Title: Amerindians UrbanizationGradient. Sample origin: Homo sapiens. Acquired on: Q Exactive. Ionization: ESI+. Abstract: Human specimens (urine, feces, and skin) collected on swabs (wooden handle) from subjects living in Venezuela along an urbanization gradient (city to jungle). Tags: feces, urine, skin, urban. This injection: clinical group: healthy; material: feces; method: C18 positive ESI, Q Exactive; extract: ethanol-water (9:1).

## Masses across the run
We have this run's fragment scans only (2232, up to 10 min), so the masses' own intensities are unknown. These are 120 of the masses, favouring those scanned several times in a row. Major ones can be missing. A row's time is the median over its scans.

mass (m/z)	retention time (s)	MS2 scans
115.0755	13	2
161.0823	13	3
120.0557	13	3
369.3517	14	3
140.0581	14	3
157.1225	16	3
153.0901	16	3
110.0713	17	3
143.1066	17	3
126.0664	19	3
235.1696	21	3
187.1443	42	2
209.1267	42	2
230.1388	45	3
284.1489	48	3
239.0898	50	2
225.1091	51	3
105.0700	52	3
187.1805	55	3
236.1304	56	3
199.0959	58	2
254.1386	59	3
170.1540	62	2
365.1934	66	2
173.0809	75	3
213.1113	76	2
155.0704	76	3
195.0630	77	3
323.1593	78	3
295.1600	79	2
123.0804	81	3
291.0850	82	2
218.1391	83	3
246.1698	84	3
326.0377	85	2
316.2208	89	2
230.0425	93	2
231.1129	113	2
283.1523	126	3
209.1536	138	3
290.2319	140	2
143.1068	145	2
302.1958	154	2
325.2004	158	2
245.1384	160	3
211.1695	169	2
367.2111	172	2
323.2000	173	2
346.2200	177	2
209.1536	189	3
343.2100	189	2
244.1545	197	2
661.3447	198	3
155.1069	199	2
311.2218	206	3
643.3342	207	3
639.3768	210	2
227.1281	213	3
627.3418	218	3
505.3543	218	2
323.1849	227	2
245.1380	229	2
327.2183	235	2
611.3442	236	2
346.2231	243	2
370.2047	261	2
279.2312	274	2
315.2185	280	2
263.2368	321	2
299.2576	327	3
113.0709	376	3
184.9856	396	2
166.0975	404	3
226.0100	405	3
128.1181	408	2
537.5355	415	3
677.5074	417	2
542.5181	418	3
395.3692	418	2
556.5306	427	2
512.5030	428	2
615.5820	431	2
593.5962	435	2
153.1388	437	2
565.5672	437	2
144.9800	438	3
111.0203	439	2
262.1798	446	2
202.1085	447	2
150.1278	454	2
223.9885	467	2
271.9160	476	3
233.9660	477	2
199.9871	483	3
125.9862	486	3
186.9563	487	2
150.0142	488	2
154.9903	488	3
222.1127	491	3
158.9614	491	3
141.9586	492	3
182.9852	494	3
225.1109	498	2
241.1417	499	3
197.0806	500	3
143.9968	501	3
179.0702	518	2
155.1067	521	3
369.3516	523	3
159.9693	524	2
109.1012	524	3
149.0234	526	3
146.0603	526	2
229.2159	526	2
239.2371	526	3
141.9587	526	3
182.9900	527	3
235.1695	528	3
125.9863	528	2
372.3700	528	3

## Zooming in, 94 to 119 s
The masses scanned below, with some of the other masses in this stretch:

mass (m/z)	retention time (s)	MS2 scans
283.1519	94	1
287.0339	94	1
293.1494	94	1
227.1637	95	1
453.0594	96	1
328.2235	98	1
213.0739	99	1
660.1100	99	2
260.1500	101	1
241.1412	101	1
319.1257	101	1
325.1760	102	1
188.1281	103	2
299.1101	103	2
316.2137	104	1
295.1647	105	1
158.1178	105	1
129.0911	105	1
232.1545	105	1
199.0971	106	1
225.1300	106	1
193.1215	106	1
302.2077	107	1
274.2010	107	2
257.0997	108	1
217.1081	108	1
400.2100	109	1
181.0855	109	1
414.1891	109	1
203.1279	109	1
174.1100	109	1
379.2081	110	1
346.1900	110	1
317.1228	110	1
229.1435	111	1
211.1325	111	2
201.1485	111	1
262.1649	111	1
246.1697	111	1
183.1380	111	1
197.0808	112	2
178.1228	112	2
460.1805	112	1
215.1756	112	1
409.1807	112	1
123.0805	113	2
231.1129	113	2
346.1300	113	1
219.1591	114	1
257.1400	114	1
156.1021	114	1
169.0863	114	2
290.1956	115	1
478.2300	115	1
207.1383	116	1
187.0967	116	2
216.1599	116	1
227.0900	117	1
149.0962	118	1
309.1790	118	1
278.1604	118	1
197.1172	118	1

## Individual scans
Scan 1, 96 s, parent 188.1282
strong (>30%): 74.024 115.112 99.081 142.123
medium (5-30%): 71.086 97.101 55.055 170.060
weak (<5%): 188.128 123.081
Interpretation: [M+H]+ of C9H17NO3, probably 2-amino-4-oxononanoic acid, CCCCCC(=O)CC(N)C(=O)O. Confidence 0.70. Likely class: Carboxylic acids and derivatives.
Peak assignments: 55.055 = C4H7+ (C5H11NO3 lost); 71.086 = C5H11+ (*CCCCC); 74.024 = C2H4NO2+ (C7H14O lost); 97.101 = C7H13+ (C2H5NO3 lost); 99.081 = C6H11O+ (*C(=O)CCCCC); 115.112 = C7H15O+ (*CC(=O)CCCCC); 123.081 = C8H11O+; 142.123 = C8H16NO+ (CH2O2 lost); 188.128 = C9H18NO3+ precursor
Ranked candidates for C9H17NO3 [M+H]+: 2-amino-4-oxononanoic acid, CCCCCC(=O)CC(N)C(=O)O, p=70%; none of these, p=30%

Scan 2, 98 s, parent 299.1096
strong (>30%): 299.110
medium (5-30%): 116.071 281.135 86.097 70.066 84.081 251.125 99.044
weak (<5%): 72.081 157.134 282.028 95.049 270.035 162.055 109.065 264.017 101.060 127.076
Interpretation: Small ions: 116.071 C5H10NO2+, 86.097 C5H12N+, 84.081 C5H10N+, 72.081 C4H10N+, 70.066 C4H8N+. Commonly read as 86.097 (leucine or isoleucine immonium), 84.081 (lysine or pipecolate immonium), 70.066 (proline immonium), though other structures fit. No confident formula. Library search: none.

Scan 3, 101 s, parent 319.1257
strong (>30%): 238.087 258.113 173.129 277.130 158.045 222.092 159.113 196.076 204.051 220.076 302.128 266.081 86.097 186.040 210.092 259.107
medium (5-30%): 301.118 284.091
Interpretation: Small ions: 86.097 C5H12N+. No confident formula. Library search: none.

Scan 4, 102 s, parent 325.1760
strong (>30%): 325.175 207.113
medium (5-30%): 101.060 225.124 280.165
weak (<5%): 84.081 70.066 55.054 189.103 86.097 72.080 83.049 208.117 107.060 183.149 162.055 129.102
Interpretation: Ion C16H25N2O5+, likely [M+H]+ of C16H24N2O5; structure open. A better scan would help confirm this. Confidence 0.72.
Peak assignments: 55.054 = C4H7+; 70.066 = C4H8N+; 72.080 = C4H10N+; 83.049 = C5H7O+; 84.081 = C5H10N+; 86.097 = C5H12N+; 101.060 = C5H9O2+; 107.060 = C6H7N2+; 129.102 = C6H13N2O+ (C10H12O4 lost); 162.055 = C9H8NO2+ (C7H17NO3 lost); 183.149 = C10H19N2O+ (C6H6O4 lost); 189.103 = C11H13N2O+ (C5H12O4 lost); 207.113 = C11H15N2O2+ (C5H10O3 lost); 225.124 = C11H17N2O3+ (C5H8O2 lost); 325.175 = C16H25N2O5+ precursor

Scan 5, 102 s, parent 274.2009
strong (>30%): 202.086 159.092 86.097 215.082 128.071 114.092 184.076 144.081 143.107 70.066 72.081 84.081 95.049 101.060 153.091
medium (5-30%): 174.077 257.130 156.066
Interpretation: Small ions: 86.097 C5H12N+, 84.081 C5H10N+, 72.081 C4H10N+, 70.066 C4H8N+. Commonly read as 84.081 (lysine or pipecolate immonium), 70.066 (proline immonium), though other structures fit. No confident formula. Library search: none.

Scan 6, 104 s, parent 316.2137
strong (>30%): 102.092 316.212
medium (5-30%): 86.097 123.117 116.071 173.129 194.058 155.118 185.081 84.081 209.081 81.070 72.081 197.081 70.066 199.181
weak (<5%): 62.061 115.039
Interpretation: Ion C16H30NO5+, likely [M+H]+ of C16H29NO5; structure open. A better scan would help confirm this. Confidence 0.78.
Peak assignments: 62.061 = C2H8NO+; 70.066 = C4H8N+; 72.081 = C4H10N+; 81.070 = C6H9+; 84.081 = C5H10N+; 86.097 = C5H12N+; 102.092 = C5H12NO+; 115.039 = C5H7O3+; 116.071 = C5H10NO2+; 123.117 = C9H15+ (C7H15NO5 lost); 185.081 = C9H13O4+ (C7H17NO lost); 316.212 = C16H30NO5+ precursor
Ranked candidates for C16H29NO5 [M+H]+: COC(=O)CCC(=O)OCCN1C(C)(C)CC(O)CC1(C)C, p=32%; C=C(CC(=O)OC)OOCCN1C(C)(C)CC(O)CC1(C)C, p=4%; none of these, p=64%

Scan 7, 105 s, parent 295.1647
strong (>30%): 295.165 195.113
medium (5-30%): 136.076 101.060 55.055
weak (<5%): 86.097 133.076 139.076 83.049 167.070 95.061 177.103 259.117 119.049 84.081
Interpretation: Composition C15H23N2O4+; not identified further. Confidence 1.00.
Peak assignments: 55.055 = C4H7+; 83.049 = C5H7O+; 84.081 = C5H10N+; 86.097 = C5H12N+; 95.061 = C5H7N2+; 101.060 = C5H9O2+ (C10H14N2O2 lost); 119.049 = C8H7O+ (C7H16N2O3 lost); 133.076 = C8H9N2+ (C7H14O4 lost); 136.076 = C8H10NO+ (C7H13NO3 lost); 139.076 = C8H11O2+ (C7H12N2O2 lost); 167.070 = C9H11O3+ (C6H12N2O lost); 177.103 = C10H13N2O+ (C5H10O3 lost); 195.113 = C10H15N2O2+ (C5H8O2 lost); 295.165 = C15H23N2O4+ precursor

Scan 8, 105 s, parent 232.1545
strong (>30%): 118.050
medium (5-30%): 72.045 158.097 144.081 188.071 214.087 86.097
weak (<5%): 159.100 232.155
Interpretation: Best ion formula, uncertain: C11H22NO4+. Confidence 0.63.
Peak assignments: 72.045 = C3H6NO+ (C8H16O3 lost); 86.097 = C5H12N+ (C6H10O4 lost); 118.050 = C4H8NO3+ (C7H14O lost); 144.081 = C10H10N+; 232.155 = C11H22NO4+ precursor

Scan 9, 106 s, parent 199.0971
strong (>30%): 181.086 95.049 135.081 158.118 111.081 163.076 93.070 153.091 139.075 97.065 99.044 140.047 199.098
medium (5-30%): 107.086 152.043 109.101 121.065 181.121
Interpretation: Precursor loses H2O to 181.086, 2 H2O to 163.076, CH2O2 to 153.091, CH2O2 + H2O to 135.081. Small ions: 109.101 C8H13+, 107.086 C8H11+, 93.070 C7H9+. No confident formula. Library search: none.

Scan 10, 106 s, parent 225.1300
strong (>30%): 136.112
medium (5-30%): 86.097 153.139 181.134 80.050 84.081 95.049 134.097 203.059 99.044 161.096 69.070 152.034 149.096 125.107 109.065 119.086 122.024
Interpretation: Small ions: 153.139 C9H17N2+, 119.086 C9H11+, 69.070 C5H9+. No confident formula. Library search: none.

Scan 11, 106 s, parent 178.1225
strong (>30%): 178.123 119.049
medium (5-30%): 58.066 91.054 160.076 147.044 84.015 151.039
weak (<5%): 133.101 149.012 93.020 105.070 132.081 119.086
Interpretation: Composition C11H16NO+; not identified further. Confidence 1.00.
Peak assignments: 58.066 = C3H8N+ (C8H8O lost); 91.054 = C7H7+ (C4H9NO lost); 105.070 = C8H9+ (C3H7NO lost); 119.049 = C8H7O+ (C3H9N lost); 119.086 = C9H11+ (C2H5NO lost); 132.081 = C9H10N+ (C2H6O lost); 133.101 = C10H13+ (CH3NO lost); 178.123 = C11H16NO+ precursor
Ranked candidates for C11H16NO [M]+: (2-formylphenyl)methyl-trimethylazanium, C[N+](C)(C)Cc1ccccc1C=O, p=16%; trimethyl(phenacyl)azanium, C[N+](C)(C)CC(=O)c1ccccc1, p=9%; (3-formylphenyl)methyl-trimethylazanium, C[N+](C)(C)Cc1cccc(C=O)c1, p=6%; none of these, p=69%

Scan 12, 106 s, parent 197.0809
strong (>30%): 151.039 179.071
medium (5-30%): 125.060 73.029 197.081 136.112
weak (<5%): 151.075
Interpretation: Composition C10H13O4+; not identified further. Confidence 1.00. Likely class: Organooxygen compounds.
Peak assignments: 73.029 = C3H5O2+ (C7H8O2 lost); 125.060 = C7H9O2+ (C3H4O2 lost); 151.039 = C8H7O3+ (C2H6O lost); 151.075 = C9H11O2+ (CH2O2 lost); 179.071 = C10H11O3+ (H2O lost); 197.081 = C10H13O4+ precursor

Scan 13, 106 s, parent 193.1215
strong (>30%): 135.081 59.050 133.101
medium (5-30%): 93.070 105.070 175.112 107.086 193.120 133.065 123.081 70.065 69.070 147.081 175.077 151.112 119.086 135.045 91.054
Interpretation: Ion C12H17O2+, likely [M+H]+ of C12H16O2; structure open. Confidence 0.70.
Peak assignments: 59.050 = C3H7O+ (C9H10O lost); 69.070 = C5H9+ (C7H8O2 lost); 91.054 = C7H7+ (C5H10O2 lost); 93.070 = C7H9+ (C5H8O2 lost); 105.070 = C8H9+ (C4H8O2 lost); 107.086 = C8H11+ (C4H6O2 lost); 119.086 = C9H11+ (C3H6O2 lost); 123.081 = C8H11O+ (C4H6O lost); 133.065 = C9H9O+ (C3H8O lost); 133.101 = C10H13+ (C2H4O2 lost); 135.045 = C8H7O2+ (C4H10 lost); 135.081 = C9H11O+ (C3H6O lost); 147.081 = C10H11O+ (C2H6O lost); 151.112 = C10H15O+ (C2H2O lost); 175.112 = C12H15O+ (H2O lost)

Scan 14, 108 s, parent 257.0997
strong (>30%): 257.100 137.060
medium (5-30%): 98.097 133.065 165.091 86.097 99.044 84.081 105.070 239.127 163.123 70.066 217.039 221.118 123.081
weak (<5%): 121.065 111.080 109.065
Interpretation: [M+Na]+ of C11H14N4O2; best candidate, uncertain: epirizole, COc1cc(C)nc(-n2nc(C)cc2OC)n1. Confidence 0.56.
Peak assignments: 70.066 = C4H8N+ (C7H6N3NaO2 lost); 84.081 = C5H10N+ (C6H4N3NaO2 lost); 86.097 = C5H12N+ (C6H2N3NaO2 lost); 98.097 = C6H12N+ (C5H2N3NaO2 lost); 99.044 = C5H7O2+ (C6H7N4Na lost); 105.070 = C8H9+ (C3H5N4NaO2 lost); 109.065 = C7H9O+ (C4H5N4NaO lost); 111.080 = C7H11O+ (C4H3N4NaO lost); 121.065 = C8H9O+ (C3H5N4NaO lost); 123.081 = C8H11O+ (C3H3N4NaO lost); 133.065 = C9H9O+ (C2H5N4NaO lost); 137.060 = C8H9O2+ (C3H5N4Na lost); 257.100 = C11H14N4NaO2+ precursor
Ranked candidates for C11H14N4O2 [M+Na]+: epirizole, COc1cc(C)nc(-n2nc(C)cc2OC)n1, p=56%; none of these, p=44%

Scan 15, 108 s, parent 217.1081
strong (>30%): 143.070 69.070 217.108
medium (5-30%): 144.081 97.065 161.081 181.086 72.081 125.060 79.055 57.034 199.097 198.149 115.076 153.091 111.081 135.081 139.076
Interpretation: Best ion formula, uncertain: C10H17O5+. Confidence 0.59.
Peak assignments: 57.034 = C3H5O+ (C7H12O4 lost); 69.070 = C5H9+ (C5H8O5 lost); 79.055 = C6H7+ (C4H10O5 lost); 97.065 = C6H9O+ (C4H8O4 lost); 111.081 = C7H11O+ (C3H6O4 lost); 115.076 = C6H11O2+ (C4H6O3 lost); 125.060 = C7H9O2+ (C3H8O3 lost); 135.081 = C9H11O+; 139.076 = C8H11O2+ (C2H6O3 lost); 143.070 = C7H11O3+ (C3H6O2 lost); 153.091 = C9H13O2+ (CH2O2 + H2O lost); 161.081 = C7H13O4+ (C3H4O lost); 181.086 = C10H13O3+ (2 H2O lost); 199.097 = C10H15O4+ (H2O lost); 217.108 = C10H17O5+ precursor

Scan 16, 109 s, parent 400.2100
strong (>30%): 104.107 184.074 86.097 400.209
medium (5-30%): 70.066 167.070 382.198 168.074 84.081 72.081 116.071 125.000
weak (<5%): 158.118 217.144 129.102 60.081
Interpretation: Tentatively the lipid LPC 8:0;O (C16H34NO8P, [M+H]+). Confidence 0.60.
Peak assignments: 60.081 = C3H10N+; 70.066 = C4H8N+; 72.081 = C4H10N+; 84.081 = C5H10N+; 86.097 = C5H12N+; 104.107 = C5H14NO+; 116.071 = C5H10NO2+; 125.000 = C2H6O4P+; 158.118 = C8H16NO2+; 167.070 = C9H11O3+; 184.074 = C5H15NO4P+; 217.144 = C11H21O4+ (C5H14NO4P lost); 382.198 = C16H33NO7P+ (H2O lost); 400.209 = C16H35NO8P+ precursor

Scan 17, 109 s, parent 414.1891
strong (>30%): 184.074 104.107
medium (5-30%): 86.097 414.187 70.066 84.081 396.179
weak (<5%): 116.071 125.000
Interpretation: Tentatively the lipid LPC 8:1;O2 (C16H32NO9P, [M+H]+). Confidence 0.90.
Peak assignments: 70.066 = C4H8N+; 84.081 = C5H10N+; 86.097 = C5H12N+; 104.107 = C5H14NO+; 116.071 = C5H10NO2+; 125.000 = C2H6O4P+; 184.074 = C5H15NO4P+; 396.179 = C16H31NO8P+ (H2O lost); 414.187 = C16H33NO9P+ precursor

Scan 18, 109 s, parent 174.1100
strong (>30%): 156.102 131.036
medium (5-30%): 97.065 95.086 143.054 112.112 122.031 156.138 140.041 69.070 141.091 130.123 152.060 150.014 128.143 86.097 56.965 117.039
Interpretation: No confident formula. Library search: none.

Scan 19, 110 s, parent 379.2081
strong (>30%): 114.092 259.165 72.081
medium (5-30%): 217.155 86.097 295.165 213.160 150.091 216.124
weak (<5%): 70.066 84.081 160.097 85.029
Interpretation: Ion C16H31N2O8+, likely [M+H]+ of C16H30N2O8; structure open. Confidence 0.98. Likely class: Carboxylic acids and derivatives.
Peak assignments: 70.066 = C4H8N+; 72.081 = C4H10N+; 84.081 = C5H10N+; 85.029 = C4H5O2+; 86.097 = C5H12N+; 114.092 = C6H12NO+; 150.091 = C9H12NO+; 160.097 = C7H14NO3+; 213.160 = C11H21N2O2+ (C5H10O6 lost); 216.124 = C10H18NO4+ (C6H13NO4 lost); 217.155 = C10H21N2O3+ (C6H10O5 lost); 259.165 = C12H23N2O4+ (C4H8O4 lost); 295.165 = C15H23N2O4+

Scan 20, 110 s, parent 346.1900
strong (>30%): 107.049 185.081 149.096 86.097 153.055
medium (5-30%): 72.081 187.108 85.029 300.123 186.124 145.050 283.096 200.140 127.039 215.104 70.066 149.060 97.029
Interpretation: Small ions: 86.097 C5H12N+, 85.029 C4H5O2+, 72.081 C4H10N+, 70.066 C4H8N+. Commonly read as 86.097 (leucine or isoleucine immonium), though other structures fit. No confident formula. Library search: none.

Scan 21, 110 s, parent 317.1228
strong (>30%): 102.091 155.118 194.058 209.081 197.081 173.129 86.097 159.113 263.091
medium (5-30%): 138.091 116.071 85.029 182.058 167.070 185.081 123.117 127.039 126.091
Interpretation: Precursor loses 3 H2O to 263.091, C5H8O4 to 185.081. Small ions: 123.117 C9H15+, 116.071 C5H10NO2+, 86.097 C5H12N+, 85.029 C4H5O2+. Commonly read as 86.097 (leucine or isoleucine immonium), though other structures fit. No confident formula. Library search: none.

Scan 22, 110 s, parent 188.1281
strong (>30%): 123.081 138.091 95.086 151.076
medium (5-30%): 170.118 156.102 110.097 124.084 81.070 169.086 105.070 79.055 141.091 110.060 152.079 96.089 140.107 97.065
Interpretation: Ion C9H18NO3+, likely [M+H]+ of C9H17NO3; structure open. Confidence 0.75.
Peak assignments: 79.055 = C6H7+; 81.070 = C6H9+ (C3H9NO3 lost); 95.086 = C7H11+ (C2H7NO3 lost); 97.065 = C6H9O+ (C3H9NO2 lost); 105.070 = C8H9+; 110.060 = C6H8NO+; 110.097 = C7H12N+ (C2H6O3 lost); 123.081 = C8H11O+; 138.091 = C8H12NO+; 140.107 = C8H14NO+ (CH4O2 lost); 141.091 = C8H13O2+ (CH5NO lost); 156.102 = C8H14NO2+ (CH4O lost); 170.118 = C9H16NO2+ (H2O lost)

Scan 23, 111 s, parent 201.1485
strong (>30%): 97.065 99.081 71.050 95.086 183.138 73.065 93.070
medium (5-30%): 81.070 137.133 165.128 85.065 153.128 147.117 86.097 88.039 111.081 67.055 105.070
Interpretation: Precursor loses H2O to 183.138, 2 H2O to 165.128, 3 H2O to 147.117, CH2O2 + H2O to 137.133. Small ions: 137.133 C10H17+, 95.086 C7H11+, 81.070 C6H9+, 67.055 C5H7+. No confident formula. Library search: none.

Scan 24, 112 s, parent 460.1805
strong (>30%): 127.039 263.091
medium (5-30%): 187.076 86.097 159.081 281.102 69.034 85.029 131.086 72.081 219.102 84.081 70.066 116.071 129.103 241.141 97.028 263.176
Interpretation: Composition C20H30NO11+; not identified further. Confidence 0.99.
Peak assignments: 69.034 = C4H5O+; 85.029 = C4H5O2+; 97.028 = C5H5O2+; 127.039 = C6H7O3+; 131.086 = C10H11+; 159.081 = C11H11O+; 187.076 = C12H11O2+; 219.102 = C13H15O3+; 263.091 = C14H15O5+ (C6H15NO6 lost); 281.102 = C14H17O6+ (C6H13NO5 lost)

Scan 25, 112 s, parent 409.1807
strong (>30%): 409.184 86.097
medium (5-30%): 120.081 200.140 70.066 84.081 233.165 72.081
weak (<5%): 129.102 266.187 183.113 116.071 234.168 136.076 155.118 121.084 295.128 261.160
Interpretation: Small ions: 120.081 C8H10N+, 116.071 C5H10NO2+, 86.097 C5H12N+, 84.081 C5H10N+, 72.081 C4H10N+, 70.066 C4H8N+. Commonly read as 120.081 (phenylalanine immonium), 86.097 (leucine or isoleucine immonium), 84.081 (lysine or pipecolate immonium), though other structures fit. No confident formula. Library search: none.

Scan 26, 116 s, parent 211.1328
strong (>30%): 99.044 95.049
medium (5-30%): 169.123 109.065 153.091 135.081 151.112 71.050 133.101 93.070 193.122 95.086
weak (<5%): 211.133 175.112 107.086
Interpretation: Composition C12H19O3+; not identified further. Confidence 1.00.
Peak assignments: 71.050 = C4H7O+ (C8H12O2 lost); 93.070 = C7H9+ (C5H10O3 lost); 95.049 = C6H7O+ (C6H12O2 lost); 95.086 = C7H11+ (C5H8O3 lost); 99.044 = C5H7O2+ (C7H12O lost); 107.086 = C8H11+ (C4H8O3 lost); 109.065 = C7H9O+ (C5H10O2 lost); 133.101 = C10H13+ (C2H6O3 lost); 135.081 = C9H11O+ (C3H8O2 lost); 151.112 = C10H15O+ (C2H4O2 lost); 153.091 = C9H13O2+ (C3H6O lost); 169.123 = C10H17O2+ (C2H2O lost); 175.112 = C12H15O+ (2 H2O lost); 193.122 = C12H17O2+ (H2O lost); 211.133 = C12H19O3+ precursor

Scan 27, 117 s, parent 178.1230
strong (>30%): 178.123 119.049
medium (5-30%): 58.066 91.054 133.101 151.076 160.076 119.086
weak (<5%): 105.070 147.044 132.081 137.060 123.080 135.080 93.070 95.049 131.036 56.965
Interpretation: Composition C11H16NO+; not identified further. Confidence 1.00.
Peak assignments: 58.066 = C3H8N+ (C8H8O lost); 91.054 = C7H7+ (C4H9NO lost); 93.070 = C7H9+ (C4H7NO lost); 95.049 = C6H7O+ (C5H9N lost); 105.070 = C8H9+ (C3H7NO lost); 119.049 = C8H7O+ (C3H9N lost); 119.086 = C9H11+ (C2H5NO lost); 123.080 = C8H11O+ (C3H5N lost); 132.081 = C9H10N+ (C2H6O lost); 133.101 = C10H13+ (CH3NO lost); 135.080 = C9H11O+ (C2H5N lost); 178.123 = C11H16NO+ precursor
Ranked candidates for C11H16NO [M]+: (2-formylphenyl)methyl-trimethylazanium, C[N+](C)(C)Cc1ccccc1C=O, p=16%; trimethyl(phenacyl)azanium, C[N+](C)(C)CC(=O)c1ccccc1, p=9%; (3-formylphenyl)methyl-trimethylazanium, C[N+](C)(C)Cc1cccc(C=O)c1, p=6%; none of these, p=69%

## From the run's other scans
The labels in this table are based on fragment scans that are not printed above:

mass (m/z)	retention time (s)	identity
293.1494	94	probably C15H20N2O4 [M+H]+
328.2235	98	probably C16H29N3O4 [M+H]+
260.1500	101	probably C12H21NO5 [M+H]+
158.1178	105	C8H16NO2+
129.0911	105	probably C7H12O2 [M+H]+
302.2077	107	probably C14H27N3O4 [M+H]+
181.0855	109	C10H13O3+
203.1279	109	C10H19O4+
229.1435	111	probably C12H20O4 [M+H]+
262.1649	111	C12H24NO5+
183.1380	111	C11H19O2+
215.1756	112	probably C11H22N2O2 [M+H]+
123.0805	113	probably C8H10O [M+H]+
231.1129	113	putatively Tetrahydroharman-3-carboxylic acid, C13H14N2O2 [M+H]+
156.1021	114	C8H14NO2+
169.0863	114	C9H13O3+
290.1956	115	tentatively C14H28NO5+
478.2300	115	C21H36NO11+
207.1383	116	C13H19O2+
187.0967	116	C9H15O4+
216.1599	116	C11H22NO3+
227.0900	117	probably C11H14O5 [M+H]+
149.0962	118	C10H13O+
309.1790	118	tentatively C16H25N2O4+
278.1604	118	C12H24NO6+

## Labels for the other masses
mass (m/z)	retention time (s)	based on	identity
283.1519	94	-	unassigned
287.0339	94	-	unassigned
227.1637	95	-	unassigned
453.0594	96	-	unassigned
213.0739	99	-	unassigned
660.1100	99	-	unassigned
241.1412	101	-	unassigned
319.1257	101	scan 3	unassigned
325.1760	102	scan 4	probably C16H24N2O5 [M+H]+
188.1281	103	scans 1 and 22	likely 2-amino-4-oxononanoic acid, C9H17NO3 [M+H]+
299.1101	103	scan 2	unassigned
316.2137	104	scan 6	probably C16H29NO5 [M+H]+
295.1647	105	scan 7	C15H23N2O4+
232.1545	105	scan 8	tentatively C11H22NO4+
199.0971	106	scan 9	unassigned
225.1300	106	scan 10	unassigned
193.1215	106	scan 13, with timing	probably [M+H-2H2O]+ of the molecule that gives 229.1435 (C12H20O4)
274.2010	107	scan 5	unassigned
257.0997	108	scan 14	tentatively epirizole, C11H14N4O2 [M+Na]+
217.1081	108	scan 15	tentatively C10H17O5+
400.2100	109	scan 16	tentatively LPC 8:0;O, C16H34NO8P [M+H]+
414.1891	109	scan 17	tentatively LPC 8:1;O2, C16H32NO9P [M+H]+
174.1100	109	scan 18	unassigned
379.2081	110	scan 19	probably C16H30N2O8 [M+H]+
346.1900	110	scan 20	unassigned
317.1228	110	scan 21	unassigned
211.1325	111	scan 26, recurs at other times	C12H19O3+ (perhaps background, or a peak's tail)
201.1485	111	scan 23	unassigned
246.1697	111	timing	probably [M+NH4]+ of the molecule that gives 229.1435 (C12H20O4)
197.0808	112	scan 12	C10H13O4+
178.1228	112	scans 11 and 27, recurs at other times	C11H16NO+ (perhaps background, or a peak's tail)
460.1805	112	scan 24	C20H30NO11+
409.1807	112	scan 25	unassigned
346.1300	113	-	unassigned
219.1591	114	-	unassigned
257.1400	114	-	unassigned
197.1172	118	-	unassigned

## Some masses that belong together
- At 111 s, 3 masses probably come from one molecule, C12H20O4: 229.1435 [M+H]+, 246.1697 [M+NH4]+ and 193.1215 [M+H-2H2O]+.